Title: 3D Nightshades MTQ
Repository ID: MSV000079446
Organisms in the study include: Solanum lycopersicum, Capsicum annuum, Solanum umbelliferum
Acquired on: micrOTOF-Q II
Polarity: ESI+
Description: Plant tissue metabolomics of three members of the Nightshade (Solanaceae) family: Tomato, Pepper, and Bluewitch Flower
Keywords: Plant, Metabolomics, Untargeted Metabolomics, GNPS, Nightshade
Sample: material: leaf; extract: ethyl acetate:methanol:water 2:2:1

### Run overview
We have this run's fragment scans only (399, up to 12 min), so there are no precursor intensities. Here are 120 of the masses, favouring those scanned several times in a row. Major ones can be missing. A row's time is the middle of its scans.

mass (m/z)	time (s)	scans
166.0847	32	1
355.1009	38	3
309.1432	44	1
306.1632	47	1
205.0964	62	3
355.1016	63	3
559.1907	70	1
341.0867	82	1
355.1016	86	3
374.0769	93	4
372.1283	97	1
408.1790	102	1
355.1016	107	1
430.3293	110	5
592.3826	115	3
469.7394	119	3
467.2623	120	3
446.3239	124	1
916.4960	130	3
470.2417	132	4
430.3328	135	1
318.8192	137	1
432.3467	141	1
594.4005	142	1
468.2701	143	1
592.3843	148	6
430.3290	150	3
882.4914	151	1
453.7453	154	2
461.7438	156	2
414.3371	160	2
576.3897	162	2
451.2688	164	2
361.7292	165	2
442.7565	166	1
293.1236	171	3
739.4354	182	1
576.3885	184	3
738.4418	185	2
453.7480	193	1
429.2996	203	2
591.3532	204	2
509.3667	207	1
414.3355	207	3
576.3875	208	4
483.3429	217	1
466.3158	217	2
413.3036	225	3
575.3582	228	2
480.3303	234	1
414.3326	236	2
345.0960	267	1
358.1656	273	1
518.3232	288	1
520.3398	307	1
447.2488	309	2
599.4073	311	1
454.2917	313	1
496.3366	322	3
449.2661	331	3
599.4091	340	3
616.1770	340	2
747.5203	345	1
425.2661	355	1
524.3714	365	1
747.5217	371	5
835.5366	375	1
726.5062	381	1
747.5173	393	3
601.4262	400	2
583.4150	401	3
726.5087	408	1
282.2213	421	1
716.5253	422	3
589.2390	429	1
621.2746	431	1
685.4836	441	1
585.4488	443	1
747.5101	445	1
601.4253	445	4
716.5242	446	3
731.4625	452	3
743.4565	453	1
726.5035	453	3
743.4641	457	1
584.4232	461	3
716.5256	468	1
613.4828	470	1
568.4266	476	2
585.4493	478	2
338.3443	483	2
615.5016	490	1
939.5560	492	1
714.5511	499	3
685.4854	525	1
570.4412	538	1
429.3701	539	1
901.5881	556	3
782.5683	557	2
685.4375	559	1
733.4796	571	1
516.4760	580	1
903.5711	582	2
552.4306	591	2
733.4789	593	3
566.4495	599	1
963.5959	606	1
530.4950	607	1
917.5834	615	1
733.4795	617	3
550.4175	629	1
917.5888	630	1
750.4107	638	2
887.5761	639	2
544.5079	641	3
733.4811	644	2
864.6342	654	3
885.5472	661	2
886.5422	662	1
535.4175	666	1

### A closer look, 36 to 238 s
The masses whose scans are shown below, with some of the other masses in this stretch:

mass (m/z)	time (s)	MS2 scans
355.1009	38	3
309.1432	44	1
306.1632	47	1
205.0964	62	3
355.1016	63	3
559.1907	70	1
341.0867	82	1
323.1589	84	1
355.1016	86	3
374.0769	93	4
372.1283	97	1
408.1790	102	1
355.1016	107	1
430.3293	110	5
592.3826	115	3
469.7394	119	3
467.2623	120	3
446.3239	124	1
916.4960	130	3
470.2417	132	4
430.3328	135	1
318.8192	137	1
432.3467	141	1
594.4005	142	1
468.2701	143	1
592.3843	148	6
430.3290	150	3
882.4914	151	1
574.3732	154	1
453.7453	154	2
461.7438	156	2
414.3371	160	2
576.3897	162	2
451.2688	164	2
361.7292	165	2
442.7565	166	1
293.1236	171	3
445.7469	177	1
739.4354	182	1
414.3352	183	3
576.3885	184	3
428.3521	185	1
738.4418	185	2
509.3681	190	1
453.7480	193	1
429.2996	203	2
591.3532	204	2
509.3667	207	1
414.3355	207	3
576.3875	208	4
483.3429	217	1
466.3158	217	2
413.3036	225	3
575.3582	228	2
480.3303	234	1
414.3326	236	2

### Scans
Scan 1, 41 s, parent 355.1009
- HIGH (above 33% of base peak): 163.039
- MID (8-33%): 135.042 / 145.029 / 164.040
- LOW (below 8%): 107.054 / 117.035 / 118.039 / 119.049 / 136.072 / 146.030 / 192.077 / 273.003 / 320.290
[M+H]+ of C16H18O9, probably Chlorogenic Acid, O=C(C=Cc1ccc(O)c(O)c1)OC1CC(O)(C(=O)O)CC(O)C1O.
Peaks: 163.039: C9H7O3+ caffeoyl acylium | 145.029: C9H5O2+ | 135.042: C8H7O2+ (piece *C=Cc1ccc(O)c(O)c1)
Possible structures for C16H18O9 [M+H]+ (probability): Chlorogenic Acid, O=C(C=Cc1ccc(O)c(O)c1)OC1CC(O)(C(=O)O)CC(O)C1O, p=0.86 | Cryptochlorogenic acid, O=C(C=Cc1ccc(O)c(O)c1)OC1C(O)CC(O)(C(=O)O)CC1O, p=0.04 | something else, p=0.10

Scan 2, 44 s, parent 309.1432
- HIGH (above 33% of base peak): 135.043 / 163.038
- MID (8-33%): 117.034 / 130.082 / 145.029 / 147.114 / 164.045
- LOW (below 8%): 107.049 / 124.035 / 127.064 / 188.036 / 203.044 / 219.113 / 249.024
[M+H]+ of C15H20N2O5; best candidate, uncertain: Caffeoyl lysine, NC(CCCCNC(=O)C=Cc1ccc(O)c(O)c1)C(=O)O.
Peaks: 219.113: C12H15N2O2+ loss of C3H6O3 | 163.038: C9H7O3+ | 147.114: C6H15N2O2+ | 145.029: C9H5O2+ | 135.043: C8H7O2+ | 117.034: C8H5O+ | 107.049: C7H7O+
Possible structures for C15H20N2O5 [M+H]+ (probability): Caffeoyl lysine, NC(CCCCNC(=O)C=Cc1ccc(O)c(O)c1)C(=O)O, p=0.53 | NCCCCC(NC(=O)C=Cc1ccc(O)c(O)c1)C(=O)O (in silico), p=0.08 | something else, p=0.39

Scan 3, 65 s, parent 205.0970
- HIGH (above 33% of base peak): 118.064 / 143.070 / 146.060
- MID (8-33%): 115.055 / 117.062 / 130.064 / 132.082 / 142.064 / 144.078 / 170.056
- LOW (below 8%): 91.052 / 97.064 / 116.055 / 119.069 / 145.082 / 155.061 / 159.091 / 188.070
[M+H]+ of C11H12N2O2, probably Tryptophan, NC(Cc1c[nH]c2ccccc12)C(=O)O. Class: Indoles and derivatives.
Peaks: 188.070: C11H10NO2+ loss of NH3 | 159.091: C10H11N2+ tryptophan immonium | 146.060: C9H8NO+ loss of C2H5NO | 144.078: C10H10N+ loss of CH3NO2 | 142.064: C10H8N+ loss of CH5NO2 | 132.082: C9H10N+ (piece *Cc1c[nH]c2ccccc12) | 130.064: C9H8N+ indolylmethyl (quinolinium) | 118.064: C8H8N+ (piece *c1c[nH]c2ccccc12) | 115.055: C9H7+ loss of C2H6N2O2
Possible structures for C11H12N2O2 [M+H]+ (probability): Tryptophan, NC(Cc1c[nH]c2ccccc12)C(=O)O, p=0.72 | something else, p=0.28

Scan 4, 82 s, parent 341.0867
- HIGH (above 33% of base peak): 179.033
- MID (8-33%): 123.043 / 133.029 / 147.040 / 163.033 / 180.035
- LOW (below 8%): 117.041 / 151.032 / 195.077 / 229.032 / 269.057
[M+H]+ of C15H16O9; a weak lead is Esculin, O=c1ccc2cc(OC3OC(CO)C(O)C(O)C3O)c(O)cc2o1 or something close to it.
Peaks: 229.032: C9H9O7+ | 179.033: C9H7O4+ | 133.029: C8H5O2+ | 123.043: C7H7O2+
Possible structures for C15H16O9 [M+H]+ (probability): Esculin, O=c1ccc2cc(OC3OC(CO)C(O)C(O)C3O)c(O)cc2o1, p=0.14 | O=c1ccc2c(O)cc(OC3OC(CO)C(O)C(O)C3O)cc2o1, p=0.07 | O=c1ccc2cc(OC3OC(CO)C(O)C(O)C3O)cc(O)c2o1, p=0.05 | Daphnin, O=c1ccc2ccc(OC3OC(CO)C(O)C(O)C3O)c(O)c2o1, p=0.05 | Cichoriin, O=c1ccc2cc(O)c(OC3OC(CO)C(O)C(O)C3O)cc2o1, p=0.04 | something else, p=0.65

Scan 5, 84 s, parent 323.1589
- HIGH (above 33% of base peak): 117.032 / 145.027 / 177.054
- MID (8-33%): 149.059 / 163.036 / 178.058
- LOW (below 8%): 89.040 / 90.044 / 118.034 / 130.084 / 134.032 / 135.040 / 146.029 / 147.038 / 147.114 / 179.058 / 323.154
Ion C16H23N2O5+, likely [M+H]+ of C16H22N2O5; structure open.
Peaks: 177.054: C10H9O3+ | 163.036: C4H7N2O5+ | 149.059: C9H9O2+ | 145.027: C9H5O2+ | 135.040: C3H7N2O4+ | 130.084: C6H12NO2+ | 117.032: C8H5O+

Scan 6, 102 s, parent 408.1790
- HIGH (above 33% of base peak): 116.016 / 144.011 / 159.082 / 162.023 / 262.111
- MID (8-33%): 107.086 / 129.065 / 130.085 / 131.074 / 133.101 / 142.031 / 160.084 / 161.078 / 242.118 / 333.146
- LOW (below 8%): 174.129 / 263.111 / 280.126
Ion C16H30N3O7S+, likely [M+H]+ of C16H29N3O7S; structure open.
Peaks: 333.146: C14H25N2O5S+ loss of C2H5NO2 | 280.126: C13H18N3O4+ | 262.111: C11H20NO4S+ | 144.011: C5H6NO2S+ | 142.031: C6H8NOS+ | 133.101: C10H13+ | 130.085: C6H12NO2+ | 129.065: C5H9N2O2+ | 116.016: C4H6NOS+ | 107.086: C8H11+
Possible structures for C16H29N3O7S [M+H]+ (probability): CCCC(CCO)SCC(NC(=O)CCC(N)C(=O)O)C(=O)NCC(=O)O, p=0.18 | CCCCCC(O)SCC(NC(=O)CCC(N)C(=O)O)C(=O)NCC(=O)O, p=0.04 | something else, p=0.78

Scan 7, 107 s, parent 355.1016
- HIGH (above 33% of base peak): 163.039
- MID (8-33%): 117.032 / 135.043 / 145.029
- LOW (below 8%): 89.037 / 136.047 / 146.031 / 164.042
[M+H]+ of C16H18O9, probably Chlorogenic Acid, O=C(C=Cc1ccc(O)c(O)c1)OC1CC(O)(C(=O)O)CC(O)C1O. Class: Cinnamic acids and derivatives.
Peaks: 163.039: C9H7O3+ caffeoyl acylium | 145.029: C9H5O2+ | 135.043: C8H7O2+ (piece *C=Cc1ccc(O)c(O)c1) | 117.032: C8H5O+
Possible structures for C16H18O9 [M+H]+ (probability): Chlorogenic Acid, O=C(C=Cc1ccc(O)c(O)c1)OC1CC(O)(C(=O)O)CC(O)C1O, p=0.87 | Cryptochlorogenic acid, O=C(C=Cc1ccc(O)c(O)c1)OC1C(O)CC(O)(C(=O)O)CC1O, p=0.04 | something else, p=0.09

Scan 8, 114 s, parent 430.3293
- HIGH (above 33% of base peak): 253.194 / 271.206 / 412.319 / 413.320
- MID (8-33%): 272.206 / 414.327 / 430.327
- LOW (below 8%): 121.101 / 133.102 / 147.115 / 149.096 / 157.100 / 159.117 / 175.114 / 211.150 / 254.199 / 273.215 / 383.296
Ion C27H44NO3+, likely [M+H]+ of C27H43NO3; structure open.
Peaks: 430.327: C27H44NO3+ (precursor) | 412.319: C27H42NO2+ loss of H2O | 383.296: C26H39O2+ loss of CH5NO | 271.206: C19H27O+ | 253.194: C19H25+ | 159.117: C12H15+ | 157.100: C12H13+
Possible structures for C27H43NO3 [M+H]+ (probability): CC1CNC2(OC3CC4C5CC=C6CC(O)CCC6(C)C5CCC4(C)C3C2C)C(O)C1, p=0.08 | CC1C2C(CC3C4CC=C5CC(O)CCC5(C)C4CCC32C)OC12CCC(CO)CN2, p=0.03 | something else, p=0.89

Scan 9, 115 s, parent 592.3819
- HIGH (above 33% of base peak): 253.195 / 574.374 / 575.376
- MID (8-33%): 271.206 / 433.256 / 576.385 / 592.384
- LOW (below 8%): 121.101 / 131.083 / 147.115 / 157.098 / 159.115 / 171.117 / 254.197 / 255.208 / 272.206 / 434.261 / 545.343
Ion C33H54NO8+, likely [M+H]+ of C33H53NO8; structure open.
Peaks: 592.384: C33H54NO8+ (precursor) | 574.374: C33H52NO7+ loss of H2O | 545.343: C32H49O7+ loss of CH5NO | 433.256: C25H37O6+ | 271.206: C19H27O+ | 253.195: C19H25+

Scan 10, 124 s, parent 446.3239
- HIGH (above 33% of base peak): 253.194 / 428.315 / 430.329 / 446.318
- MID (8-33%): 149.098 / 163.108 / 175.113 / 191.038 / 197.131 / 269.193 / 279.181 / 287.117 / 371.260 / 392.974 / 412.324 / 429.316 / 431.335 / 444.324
Best ion formula, uncertain: C27H44NO4+. A better scan would help confirm this.

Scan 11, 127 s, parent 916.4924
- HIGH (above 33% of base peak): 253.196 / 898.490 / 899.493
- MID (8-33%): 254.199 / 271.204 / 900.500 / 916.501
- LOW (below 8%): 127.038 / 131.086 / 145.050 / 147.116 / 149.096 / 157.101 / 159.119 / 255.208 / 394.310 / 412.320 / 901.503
The ion is C45H74NO18+. A better scan would help confirm this.

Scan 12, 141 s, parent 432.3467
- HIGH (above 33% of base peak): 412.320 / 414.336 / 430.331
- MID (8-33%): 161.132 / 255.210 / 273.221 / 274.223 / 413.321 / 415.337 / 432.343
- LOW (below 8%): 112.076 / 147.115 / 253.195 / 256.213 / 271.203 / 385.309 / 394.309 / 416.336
Ion C27H46NO3+, likely [M+H]+ of C27H45NO3; structure open.

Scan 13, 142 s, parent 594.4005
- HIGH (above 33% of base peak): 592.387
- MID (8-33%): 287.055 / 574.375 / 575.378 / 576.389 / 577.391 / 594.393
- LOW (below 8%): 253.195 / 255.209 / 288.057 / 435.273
Best ion formula, uncertain: C33H56NO8+. A better scan would help confirm this.

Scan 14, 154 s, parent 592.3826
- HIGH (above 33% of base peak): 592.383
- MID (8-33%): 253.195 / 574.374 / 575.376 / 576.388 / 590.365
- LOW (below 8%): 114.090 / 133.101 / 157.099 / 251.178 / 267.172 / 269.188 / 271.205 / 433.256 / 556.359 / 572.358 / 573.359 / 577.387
Ion C33H54NO8+, likely [M+H]+ of C33H53NO8; structure open.
Peaks: 592.383: C33H54NO8+ (precursor) | 574.374: C33H52NO7+ loss of H2O | 556.359: C33H50NO6+ loss of 2 H2O | 433.256: C25H37O6+ | 271.205: C19H27O+ | 269.188: C19H25O+ | 267.172: C19H23O+ | 253.195: C19H25+ | 251.178: C19H23+ | 157.099: C12H13+ | 133.101: C10H13+ | 114.090: C6H12NO+

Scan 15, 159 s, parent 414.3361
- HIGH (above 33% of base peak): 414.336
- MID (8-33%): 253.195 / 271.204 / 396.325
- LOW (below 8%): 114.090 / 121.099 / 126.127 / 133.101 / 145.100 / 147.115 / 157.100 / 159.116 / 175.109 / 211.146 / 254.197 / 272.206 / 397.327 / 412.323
[M+H]+ of C27H43NO2; best candidate, uncertain: Solasodine, CC1CCC2(NC1)OC1CC3C4CC=C5CC(O)CCC5(C)C4CCC3(C)C1C2C. A better scan would help confirm this.
Peaks: 414.336: C27H44NO2+ (precursor) | 396.325: C27H42NO+ loss of H2O | 271.204: C19H27O+ | 253.195: C19H25+ | 211.146: C16H19+ | 159.116: C12H15+ | 157.100: C12H13+ | 147.115: C11H15+ | 145.100: C11H13+ | 133.101: C10H13+ | 126.127: C8H16N+ | 121.099: C9H13+ | 114.090: C6H12NO+
Possible structures for C27H43NO2 [M+H]+ (probability): Solasodine, CC1CCC2(NC1)OC1CC3C4CC=C5CC(O)CCC5(C)C4CCC3(C)C1C2C, p=0.63 | CC1=C(CCC(C)CN)OC2CC3C4CC=C5CC(O)CCC5(C)C4CCC3(C)C12, p=0.04 | CC1CCC2(NC1)OC1CC3C4CC=C5CC(O)CCC5(C)C4CCC3C1(C)C2C, p=0.03 | CC1CCC2(NC1)OC1CC3C4CCC5CCC=C(O)C5(C)C4CCC3(C)C1C2C, p=0.03 | something else, p=0.27

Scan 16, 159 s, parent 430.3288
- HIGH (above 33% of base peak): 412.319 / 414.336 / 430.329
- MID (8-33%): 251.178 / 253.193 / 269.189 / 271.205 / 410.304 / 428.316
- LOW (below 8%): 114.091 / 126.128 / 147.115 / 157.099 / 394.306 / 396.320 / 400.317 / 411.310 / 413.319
Best ion formula, uncertain: C27H44NO3+.
Peaks: 430.329: C27H44NO3+ (precursor) | 412.319: C27H42NO2+ loss of H2O | 400.317: C26H42NO2+ loss of CH2O | 394.306: C27H40NO+ loss of 2 H2O | 271.205: C19H27O+ | 269.189: C19H25O+ | 253.193: C19H25+ | 157.099: C12H13+ | 147.115: C11H15+ | 126.128: C8H16N+ | 114.091: C6H12NO+

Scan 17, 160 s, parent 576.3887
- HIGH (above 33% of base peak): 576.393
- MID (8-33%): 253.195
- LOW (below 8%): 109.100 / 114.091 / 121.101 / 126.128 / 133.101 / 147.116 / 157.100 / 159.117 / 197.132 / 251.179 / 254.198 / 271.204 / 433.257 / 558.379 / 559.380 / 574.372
[M+H]+ of C33H53NO7; a weak lead is 3beta-{O-glucopyranosyloxy}-22alphaN-spirosol-5-ene, CC1CCC2(NC1)OC1CC3C4CC=C5CC(OC6OC(CO)C(O)C(O)C6O)CCC5(C)C4CCC3(C)C1C2C or something close to it. Class: Steroids and steroid derivatives. A better scan would help confirm this.
Peaks: 576.393: C33H54NO7+ (precursor) | 558.379: C33H52NO6+ loss of H2O | 433.257: C25H37O6+ | 271.204: C19H27O+ | 253.195: C19H25+ | 251.179: C19H23+ | 197.132: C15H17+ | 159.117: C12H15+ | 157.100: C12H13+ | 147.116: C11H15+ | 133.101: C10H13+ | 126.128: C8H16N+ | 121.101: C9H13+ | 114.091: C6H12NO+ | 109.100: C8H13+

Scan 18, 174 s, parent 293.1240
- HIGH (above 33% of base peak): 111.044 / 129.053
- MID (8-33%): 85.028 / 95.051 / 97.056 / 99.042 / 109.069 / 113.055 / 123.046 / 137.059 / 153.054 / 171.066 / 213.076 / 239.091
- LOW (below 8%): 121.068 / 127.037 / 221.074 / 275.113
The ion is C12H21O8+.
Peaks: 275.113: C12H19O7+ loss of H2O | 239.091: C12H15O5+ loss of 3 H2O | 213.076: C10H13O5+ | 171.066: C8H11O4+ | 153.054: C8H9O3+ | 137.059: C8H9O2+ | 129.053: C6H9O3+ | 127.037: C6H7O3+ | 111.044: C6H7O2+ | 99.042: C5H7O2+ | 95.051: C6H7O+ | 85.028: C4H5O2+

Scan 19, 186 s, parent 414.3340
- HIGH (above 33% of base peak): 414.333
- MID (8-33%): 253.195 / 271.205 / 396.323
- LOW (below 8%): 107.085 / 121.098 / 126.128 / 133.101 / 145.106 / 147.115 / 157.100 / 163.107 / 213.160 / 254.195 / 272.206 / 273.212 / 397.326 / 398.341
[M+H]+ of C27H43NO2, probably Solasodine, CC1CCC2(NC1)OC1CC3C4CC=C5CC(O)CCC5(C)C4CCC3(C)C1C2C. Class: Steroids and steroid derivatives.
Peaks: 414.333: C27H44NO2+ (precursor) | 396.323: C27H42NO+ loss of H2O | 271.205: C19H27O+ | 253.195: C19H25+ | 157.100: C12H13+ | 147.115: C11H15+ | 133.101: C10H13+ | 126.128: C8H16N+ | 107.085: C8H11+
Possible structures for C27H43NO2 [M+H]+ (probability): Solasodine, CC1CCC2(NC1)OC1CC3C4CC=C5CC(O)CCC5(C)C4CCC3(C)C1C2C, p=0.70 | CC1=C(CCC(C)CN)OC2CC3C4CC=C5CC(O)CCC5(C)C4CCC3(C)C12, p=0.05 | CC1CCC2(NC1)OC1CC3C4CC=C5CC(O)CCC5(C)C4CCC3C1(C)C2C, p=0.03 | CC1CCC2(NC1)OC1CC3C4CCC5CCC=C(O)C5(C)C4CCC3(C)C1C2C, p=0.03 | something else, p=0.19

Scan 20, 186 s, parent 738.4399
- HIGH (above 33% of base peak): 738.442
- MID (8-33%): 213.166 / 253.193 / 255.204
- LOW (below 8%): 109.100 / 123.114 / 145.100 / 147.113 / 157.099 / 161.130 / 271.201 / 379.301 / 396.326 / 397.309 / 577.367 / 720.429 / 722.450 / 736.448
Best ion formula, uncertain: C39H64NO12+.
Peaks: 738.442: C39H64NO12+ (precursor) | 720.429: C39H62NO11+ loss of H2O | 577.367: C33H53O8+ | 397.309: C27H41O2+ | 396.326: C27H42NO+ | 253.193: C19H25+ | 161.130: C12H17+ | 157.099: C12H13+ | 145.100: C11H13+ | 109.100: C8H13+

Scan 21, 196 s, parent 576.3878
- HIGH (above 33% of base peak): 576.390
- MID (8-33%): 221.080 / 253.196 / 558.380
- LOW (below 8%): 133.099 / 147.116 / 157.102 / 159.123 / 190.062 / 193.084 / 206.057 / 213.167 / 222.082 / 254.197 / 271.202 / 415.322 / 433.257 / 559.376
Best ion formula, uncertain: C33H54NO7+.
Peaks: 576.390: C33H54NO7+ (precursor) | 558.380: C33H52NO6+ loss of H2O | 433.257: C25H37O6+ | 271.202: C19H27O+ | 253.196: C19H25+ | 221.080: C12H13O4+ | 206.057: C14H8NO+ | 193.084: C11H13O3+ | 157.102: C12H13+ | 147.116: C11H15+ | 133.099: C10H13+
Possible structures for C33H53NO7 [M+H]+ (probability): 3beta-{O-glucopyranosyloxy}-22alphaN-spirosol-5-ene, CC1CCC2(NC1)OC1CC3C4CC=C5CC(OC6OC(CO)C(O)C(O)C6O)CCC5(C)C4CCC3(C)C1C2C, p=0.22 | something else, p=0.78

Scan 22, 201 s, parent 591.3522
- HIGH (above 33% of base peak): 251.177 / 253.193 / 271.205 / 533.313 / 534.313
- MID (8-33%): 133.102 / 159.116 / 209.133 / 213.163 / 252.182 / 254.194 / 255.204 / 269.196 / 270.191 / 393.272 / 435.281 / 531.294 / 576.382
Best ion formula, uncertain: C33H51O9+.
Peaks: 533.313: C30H45O8+ loss of C3H6O | 531.294: C30H43O8+ loss of C3H8O | 271.205: C19H27O+ | 253.193: C19H25+ | 251.177: C19H23+ | 213.163: C16H21+ | 209.133: C16H17+ | 159.116: C12H15+ | 133.102: C10H13+

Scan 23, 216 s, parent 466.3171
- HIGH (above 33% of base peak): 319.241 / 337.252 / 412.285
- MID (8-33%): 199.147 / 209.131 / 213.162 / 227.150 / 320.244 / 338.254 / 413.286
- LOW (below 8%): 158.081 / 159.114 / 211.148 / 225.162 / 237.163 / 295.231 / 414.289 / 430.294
[M+H]+ of C26H43NO6; best candidate, uncertain: glycocholic acid, CC(CCC(=O)NCC(=O)O)C1CCC2C3C(O)CC4CC(O)CCC4(C)C3CC(O)C12C. Class: Steroids and steroid derivatives.
Peaks: 430.294: C26H40NO4+ loss of 2 H2O | 412.285: C26H38NO3+ loss of 3 H2O | 337.252: C24H33O+ | 319.241: C24H31+ | 225.162: C17H21+ | 213.162: C16H21+ | 211.148: C16H19+ | 209.131: C16H17+ | 199.147: C15H19+ | 158.081: C7H12NO3+
Possible structures for C26H43NO6 [M+H]+ (probability): glycocholic acid, CC(CCC(=O)NCC(=O)O)C1CCC2C3C(O)CC4CC(O)CCC4(C)C3CC(O)C12C, p=0.57 | CC(CCC(=O)NCC(=O)O)C1CCC2C3(O)CCC4CC(O)CCC4(C)C3CC(O)C12C, p=0.06 | something else, p=0.37

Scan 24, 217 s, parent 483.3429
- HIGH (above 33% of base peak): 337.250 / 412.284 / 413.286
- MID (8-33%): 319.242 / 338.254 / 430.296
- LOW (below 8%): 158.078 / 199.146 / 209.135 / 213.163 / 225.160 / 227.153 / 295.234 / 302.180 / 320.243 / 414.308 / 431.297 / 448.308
Elutes with scan 23, and together they fit one molecule, C26H43NO6, as [M+H]+ there and [M+NH4]+ here. [M+NH4]+ of C26H43NO6; best candidate, uncertain: glycocholic acid, CC(CCC(=O)NCC(=O)O)C1CCC2C3C(O)CC4CC(O)CCC4(C)C3CC(O)C12C.
Peaks: 430.296: C26H40NO4+ loss of 2 H2O + NH3 | 412.284: C26H38NO3+ | 319.242: C24H31+ | 295.234: C17H31N2O2+ | 213.163: C16H21+ | 209.135: C9H21O5+
Possible structures for C26H43NO6 [M+NH4]+ (probability): glycocholic acid, CC(CCC(=O)NCC(=O)O)C1CCC2C3C(O)CC4CC(O)CCC4(C)C3CC(O)C12C, p=0.68 | glycohyocholic acid, CC(CCC(=O)NCC(=O)O)C1CCC2C3C(O)C(O)C4CC(O)CCC4(C)C3CCC12C, p=0.06 | CC(CCC(=O)NCC(=O)O)C1CCC2C3(O)CCC4CC(O)CCC4(C)C3CC(O)C12C, p=0.03 | something else, p=0.23

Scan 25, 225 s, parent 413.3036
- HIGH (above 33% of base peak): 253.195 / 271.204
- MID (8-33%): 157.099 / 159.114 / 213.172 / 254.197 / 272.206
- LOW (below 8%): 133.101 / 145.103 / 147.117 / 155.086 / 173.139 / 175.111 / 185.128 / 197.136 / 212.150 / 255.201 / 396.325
The ion is C27H41O3+. A better scan would help confirm this.
Peaks: 271.204: C19H27O+ | 253.195: C19H25+ | 175.111: C12H15O+ | 157.099: C12H13+ | 155.086: C12H11+ | 147.117: C11H15+ | 133.101: C10H13+

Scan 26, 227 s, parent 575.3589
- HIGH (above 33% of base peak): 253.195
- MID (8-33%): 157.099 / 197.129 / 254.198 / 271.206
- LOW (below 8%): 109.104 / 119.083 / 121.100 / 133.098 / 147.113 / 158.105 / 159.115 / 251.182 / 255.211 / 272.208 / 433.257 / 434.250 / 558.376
[M+H]+ of C33H50O8; a weak lead is C=C1CCC2(OC1)OC1CC3C4CC=C5CC(OC6OC(CO)C(O)C(O)C6O)CCC5(C)C4CCC3(C)C1C2C or something close to it.
Peaks: 433.257: C25H37O6+ | 271.206: C19H27O+ | 255.211: C19H27+ | 253.195: C19H25+ | 159.115: C12H15+ | 157.099: C12H13+ | 121.100: C9H13+
Possible structures for C33H50O8 [M+H]+ (probability): C=C1CCC2(OC1)OC1CC3C4CC=C5CC(OC6OC(CO)C(O)C(O)C6O)CCC5(C)C4CCC3(C)C1C2C, p=0.18 | something else, p=0.82

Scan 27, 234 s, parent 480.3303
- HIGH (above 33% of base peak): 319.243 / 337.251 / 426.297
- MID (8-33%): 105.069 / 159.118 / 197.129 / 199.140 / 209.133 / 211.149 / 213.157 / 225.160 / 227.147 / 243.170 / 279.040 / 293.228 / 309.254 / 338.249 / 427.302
The ion is C27H46NO6+. Class: Steroids and steroid derivatives.
Peaks: 426.297: C27H40NO3+ loss of 3 H2O | 338.249: C16H36NO6+ | 337.251: C24H33O+ | 211.149: C16H19+ | 209.133: C16H17+ | 159.118: C12H15+ | 105.069: C8H9+
Possible structures for C27H45NO6 [M+H]+ (probability): CC(CCC(=O)NCCC(=O)O)C1CCC2C3C(O)CC4CC(O)CCC4(C)C3CC(O)C12C, p=0.15 | Cholylsarcosine, CC(CCC(=O)N(C)CC(=O)O)C1CCC2C3C(O)CC4CC(O)CCC4(C)C3CC(O)C12C, p=0.10 | Ala-CA, CC(NC(=O)CCC(C)C1CCC2C3C(O)CC4CC(O)CCC4(C)C3CC(O)C12C)C(=O)O, p=0.09 | something else, p=0.66

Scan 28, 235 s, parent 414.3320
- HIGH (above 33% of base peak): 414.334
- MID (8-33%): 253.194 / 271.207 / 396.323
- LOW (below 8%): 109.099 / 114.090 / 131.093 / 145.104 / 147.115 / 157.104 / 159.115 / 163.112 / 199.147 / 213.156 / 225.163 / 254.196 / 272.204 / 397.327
[M+H]+ of C27H43NO2, probably Solasodine, CC1CCC2(NC1)OC1CC3C4CC=C5CC(O)CCC5(C)C4CCC3(C)C1C2C. Class: Steroids and steroid derivatives.
Peaks: 414.334: C27H44NO2+ (precursor) | 396.323: C27H42NO+ loss of H2O | 271.207: C19H27O+ | 253.194: C19H25+ | 225.163: C17H21+ | 199.147: C15H19+ | 163.112: C11H15O+ | 159.115: C12H15+ | 147.115: C11H15+ | 114.090: C6H12NO+
Possible structures for C27H43NO2 [M+H]+ (probability): Solasodine, CC1CCC2(NC1)OC1CC3C4CC=C5CC(O)CCC5(C)C4CCC3(C)C1C2C, p=0.71 | CC1=C(CCC(C)CN)OC2CC3C4CC=C5CC(O)CCC5(C)C4CCC3(C)C12, p=0.05 | CC1CCC2(NC1)OC1CC3C4CC=C5CC(O)CCC5(C)C4CCC3C1(C)C2C, p=0.03 | CC1CCC2(NC1)OC1CC3C4CCC5CCC=C(O)C5(C)C4CCC3(C)C1C2C, p=0.03 | something else, p=0.18

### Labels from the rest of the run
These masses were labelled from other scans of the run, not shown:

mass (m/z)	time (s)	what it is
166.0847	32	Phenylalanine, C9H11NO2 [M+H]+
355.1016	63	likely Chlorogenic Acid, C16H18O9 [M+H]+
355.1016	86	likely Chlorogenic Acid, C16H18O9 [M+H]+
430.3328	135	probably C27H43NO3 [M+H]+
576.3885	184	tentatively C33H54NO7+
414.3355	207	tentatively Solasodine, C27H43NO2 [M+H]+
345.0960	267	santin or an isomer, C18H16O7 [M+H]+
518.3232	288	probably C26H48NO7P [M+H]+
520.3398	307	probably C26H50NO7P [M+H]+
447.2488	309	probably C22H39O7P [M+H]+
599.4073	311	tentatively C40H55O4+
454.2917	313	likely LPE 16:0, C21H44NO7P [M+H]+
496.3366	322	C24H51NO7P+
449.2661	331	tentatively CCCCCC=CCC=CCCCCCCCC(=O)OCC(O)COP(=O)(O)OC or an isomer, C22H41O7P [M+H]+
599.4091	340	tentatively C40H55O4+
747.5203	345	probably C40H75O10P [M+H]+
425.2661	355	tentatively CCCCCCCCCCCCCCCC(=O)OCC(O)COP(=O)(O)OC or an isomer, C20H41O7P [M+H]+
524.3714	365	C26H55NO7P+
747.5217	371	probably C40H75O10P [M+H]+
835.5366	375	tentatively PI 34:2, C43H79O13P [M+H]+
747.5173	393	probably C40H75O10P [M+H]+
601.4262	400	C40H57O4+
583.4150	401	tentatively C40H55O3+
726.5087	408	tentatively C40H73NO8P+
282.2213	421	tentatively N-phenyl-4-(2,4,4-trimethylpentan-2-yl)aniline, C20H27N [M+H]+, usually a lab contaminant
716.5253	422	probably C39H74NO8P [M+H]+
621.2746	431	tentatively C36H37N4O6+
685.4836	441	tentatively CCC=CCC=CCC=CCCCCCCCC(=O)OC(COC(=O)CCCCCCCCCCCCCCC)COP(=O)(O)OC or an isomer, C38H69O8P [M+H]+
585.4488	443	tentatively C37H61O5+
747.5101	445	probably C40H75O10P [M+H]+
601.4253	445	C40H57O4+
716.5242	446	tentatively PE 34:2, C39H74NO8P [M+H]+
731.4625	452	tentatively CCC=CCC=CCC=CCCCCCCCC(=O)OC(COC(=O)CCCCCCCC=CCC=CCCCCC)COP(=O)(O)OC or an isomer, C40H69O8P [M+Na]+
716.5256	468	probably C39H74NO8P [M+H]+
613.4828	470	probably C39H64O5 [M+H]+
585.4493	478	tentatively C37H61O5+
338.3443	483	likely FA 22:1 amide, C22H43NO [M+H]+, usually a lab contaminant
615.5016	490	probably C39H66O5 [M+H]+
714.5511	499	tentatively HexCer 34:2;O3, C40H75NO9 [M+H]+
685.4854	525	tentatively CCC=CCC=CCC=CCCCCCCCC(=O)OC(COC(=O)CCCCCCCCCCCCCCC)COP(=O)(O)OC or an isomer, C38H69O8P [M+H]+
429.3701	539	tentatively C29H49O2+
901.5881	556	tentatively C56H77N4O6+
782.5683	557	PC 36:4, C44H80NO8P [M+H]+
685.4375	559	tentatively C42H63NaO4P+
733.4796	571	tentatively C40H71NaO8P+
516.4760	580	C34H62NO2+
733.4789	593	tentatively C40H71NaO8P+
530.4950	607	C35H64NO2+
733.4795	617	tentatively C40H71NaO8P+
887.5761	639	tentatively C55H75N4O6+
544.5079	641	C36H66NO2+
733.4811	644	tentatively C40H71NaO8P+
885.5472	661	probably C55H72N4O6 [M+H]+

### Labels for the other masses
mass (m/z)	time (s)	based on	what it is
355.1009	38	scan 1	likely Chlorogenic Acid, C16H18O9 [M+H]+
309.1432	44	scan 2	tentatively Caffeoyl lysine, C15H20N2O5 [M+H]+
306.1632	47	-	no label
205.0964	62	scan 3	likely Tryptophan, C11H12N2O2 [M+H]+
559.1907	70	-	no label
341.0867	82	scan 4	tentatively Esculin or an isomer, C15H16O9 [M+H]+
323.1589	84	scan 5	probably C16H22N2O5 [M+H]+
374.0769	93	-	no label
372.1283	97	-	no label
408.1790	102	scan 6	probably C16H29N3O7S [M+H]+
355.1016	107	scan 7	likely Chlorogenic Acid, C16H18O9 [M+H]+
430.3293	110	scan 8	probably C27H43NO3 [M+H]+
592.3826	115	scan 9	probably C33H53NO8 [M+H]+
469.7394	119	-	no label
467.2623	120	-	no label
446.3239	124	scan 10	tentatively C27H44NO4+
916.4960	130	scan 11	probably C45H74NO18+
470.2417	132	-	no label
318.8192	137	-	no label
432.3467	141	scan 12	probably C27H45NO3 [M+H]+
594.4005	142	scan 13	tentatively C33H56NO8+
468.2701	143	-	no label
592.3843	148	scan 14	probably C33H53NO8 [M+H]+
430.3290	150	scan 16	tentatively C27H44NO3+
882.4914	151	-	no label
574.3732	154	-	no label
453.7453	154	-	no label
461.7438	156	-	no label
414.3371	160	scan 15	tentatively Solasodine, C27H43NO2 [M+H]+
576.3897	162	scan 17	tentatively 3beta-{O-glucopyranosyloxy}-22alphaN-spirosol-5-ene or an isomer, C33H53NO7 [M+H]+
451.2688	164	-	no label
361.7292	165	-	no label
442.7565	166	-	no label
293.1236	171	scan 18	C12H21O8+
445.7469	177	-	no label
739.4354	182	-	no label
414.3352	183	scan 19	likely Solasodine, C27H43NO2 [M+H]+
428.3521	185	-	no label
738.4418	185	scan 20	tentatively C39H64NO12+
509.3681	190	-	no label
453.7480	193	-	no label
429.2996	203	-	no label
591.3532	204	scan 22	tentatively C33H51O9+
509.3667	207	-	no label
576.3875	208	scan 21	tentatively C33H54NO7+
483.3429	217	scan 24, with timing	probably [M+NH4]+ of the molecule that gives 466.3158 (tentatively glycocholic acid)
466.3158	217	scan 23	tentatively glycocholic acid, C26H43NO6 [M+H]+
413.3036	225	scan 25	probably C27H41O3+
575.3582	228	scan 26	tentatively C=C1CCC2(OC1)OC1CC3C4CC=C5CC(OC6OC(CO)C(O)C(O)C6O)CCC5(C)C4CCC3(C)C1C2C or an isomer, C33H50O8 [M+H]+
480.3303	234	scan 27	C27H46NO6+
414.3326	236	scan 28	likely Solasodine, C27H43NO2 [M+H]+
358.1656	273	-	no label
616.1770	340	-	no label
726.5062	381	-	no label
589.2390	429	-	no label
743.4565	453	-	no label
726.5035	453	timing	probably [M+NH4]+ of the molecule that gives 731.4625 (C40H69O8P)
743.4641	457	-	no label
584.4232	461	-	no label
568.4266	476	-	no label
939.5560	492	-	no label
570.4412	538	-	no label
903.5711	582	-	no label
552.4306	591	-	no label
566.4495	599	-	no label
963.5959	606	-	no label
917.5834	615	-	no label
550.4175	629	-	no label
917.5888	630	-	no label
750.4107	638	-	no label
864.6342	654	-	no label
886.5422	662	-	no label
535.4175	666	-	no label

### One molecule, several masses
- At 217 s, 2 masses probably come from one molecule, tentatively glycocholic acid (C26H43NO6): 466.3158 [M+H]+ and 483.3429 [M+NH4]+.
- At 452 s, 2 masses probably come from one molecule, tentatively CCC=CCC=CCC=CCCCCCCCC(=O)OC(COC(=O)CCCCCCCC=CCC=CCCCCC)COP(=O)(O)OC or an isomer (C40H69O8P): 731.4625 [M+Na]+ and 726.5035 [M+NH4]+.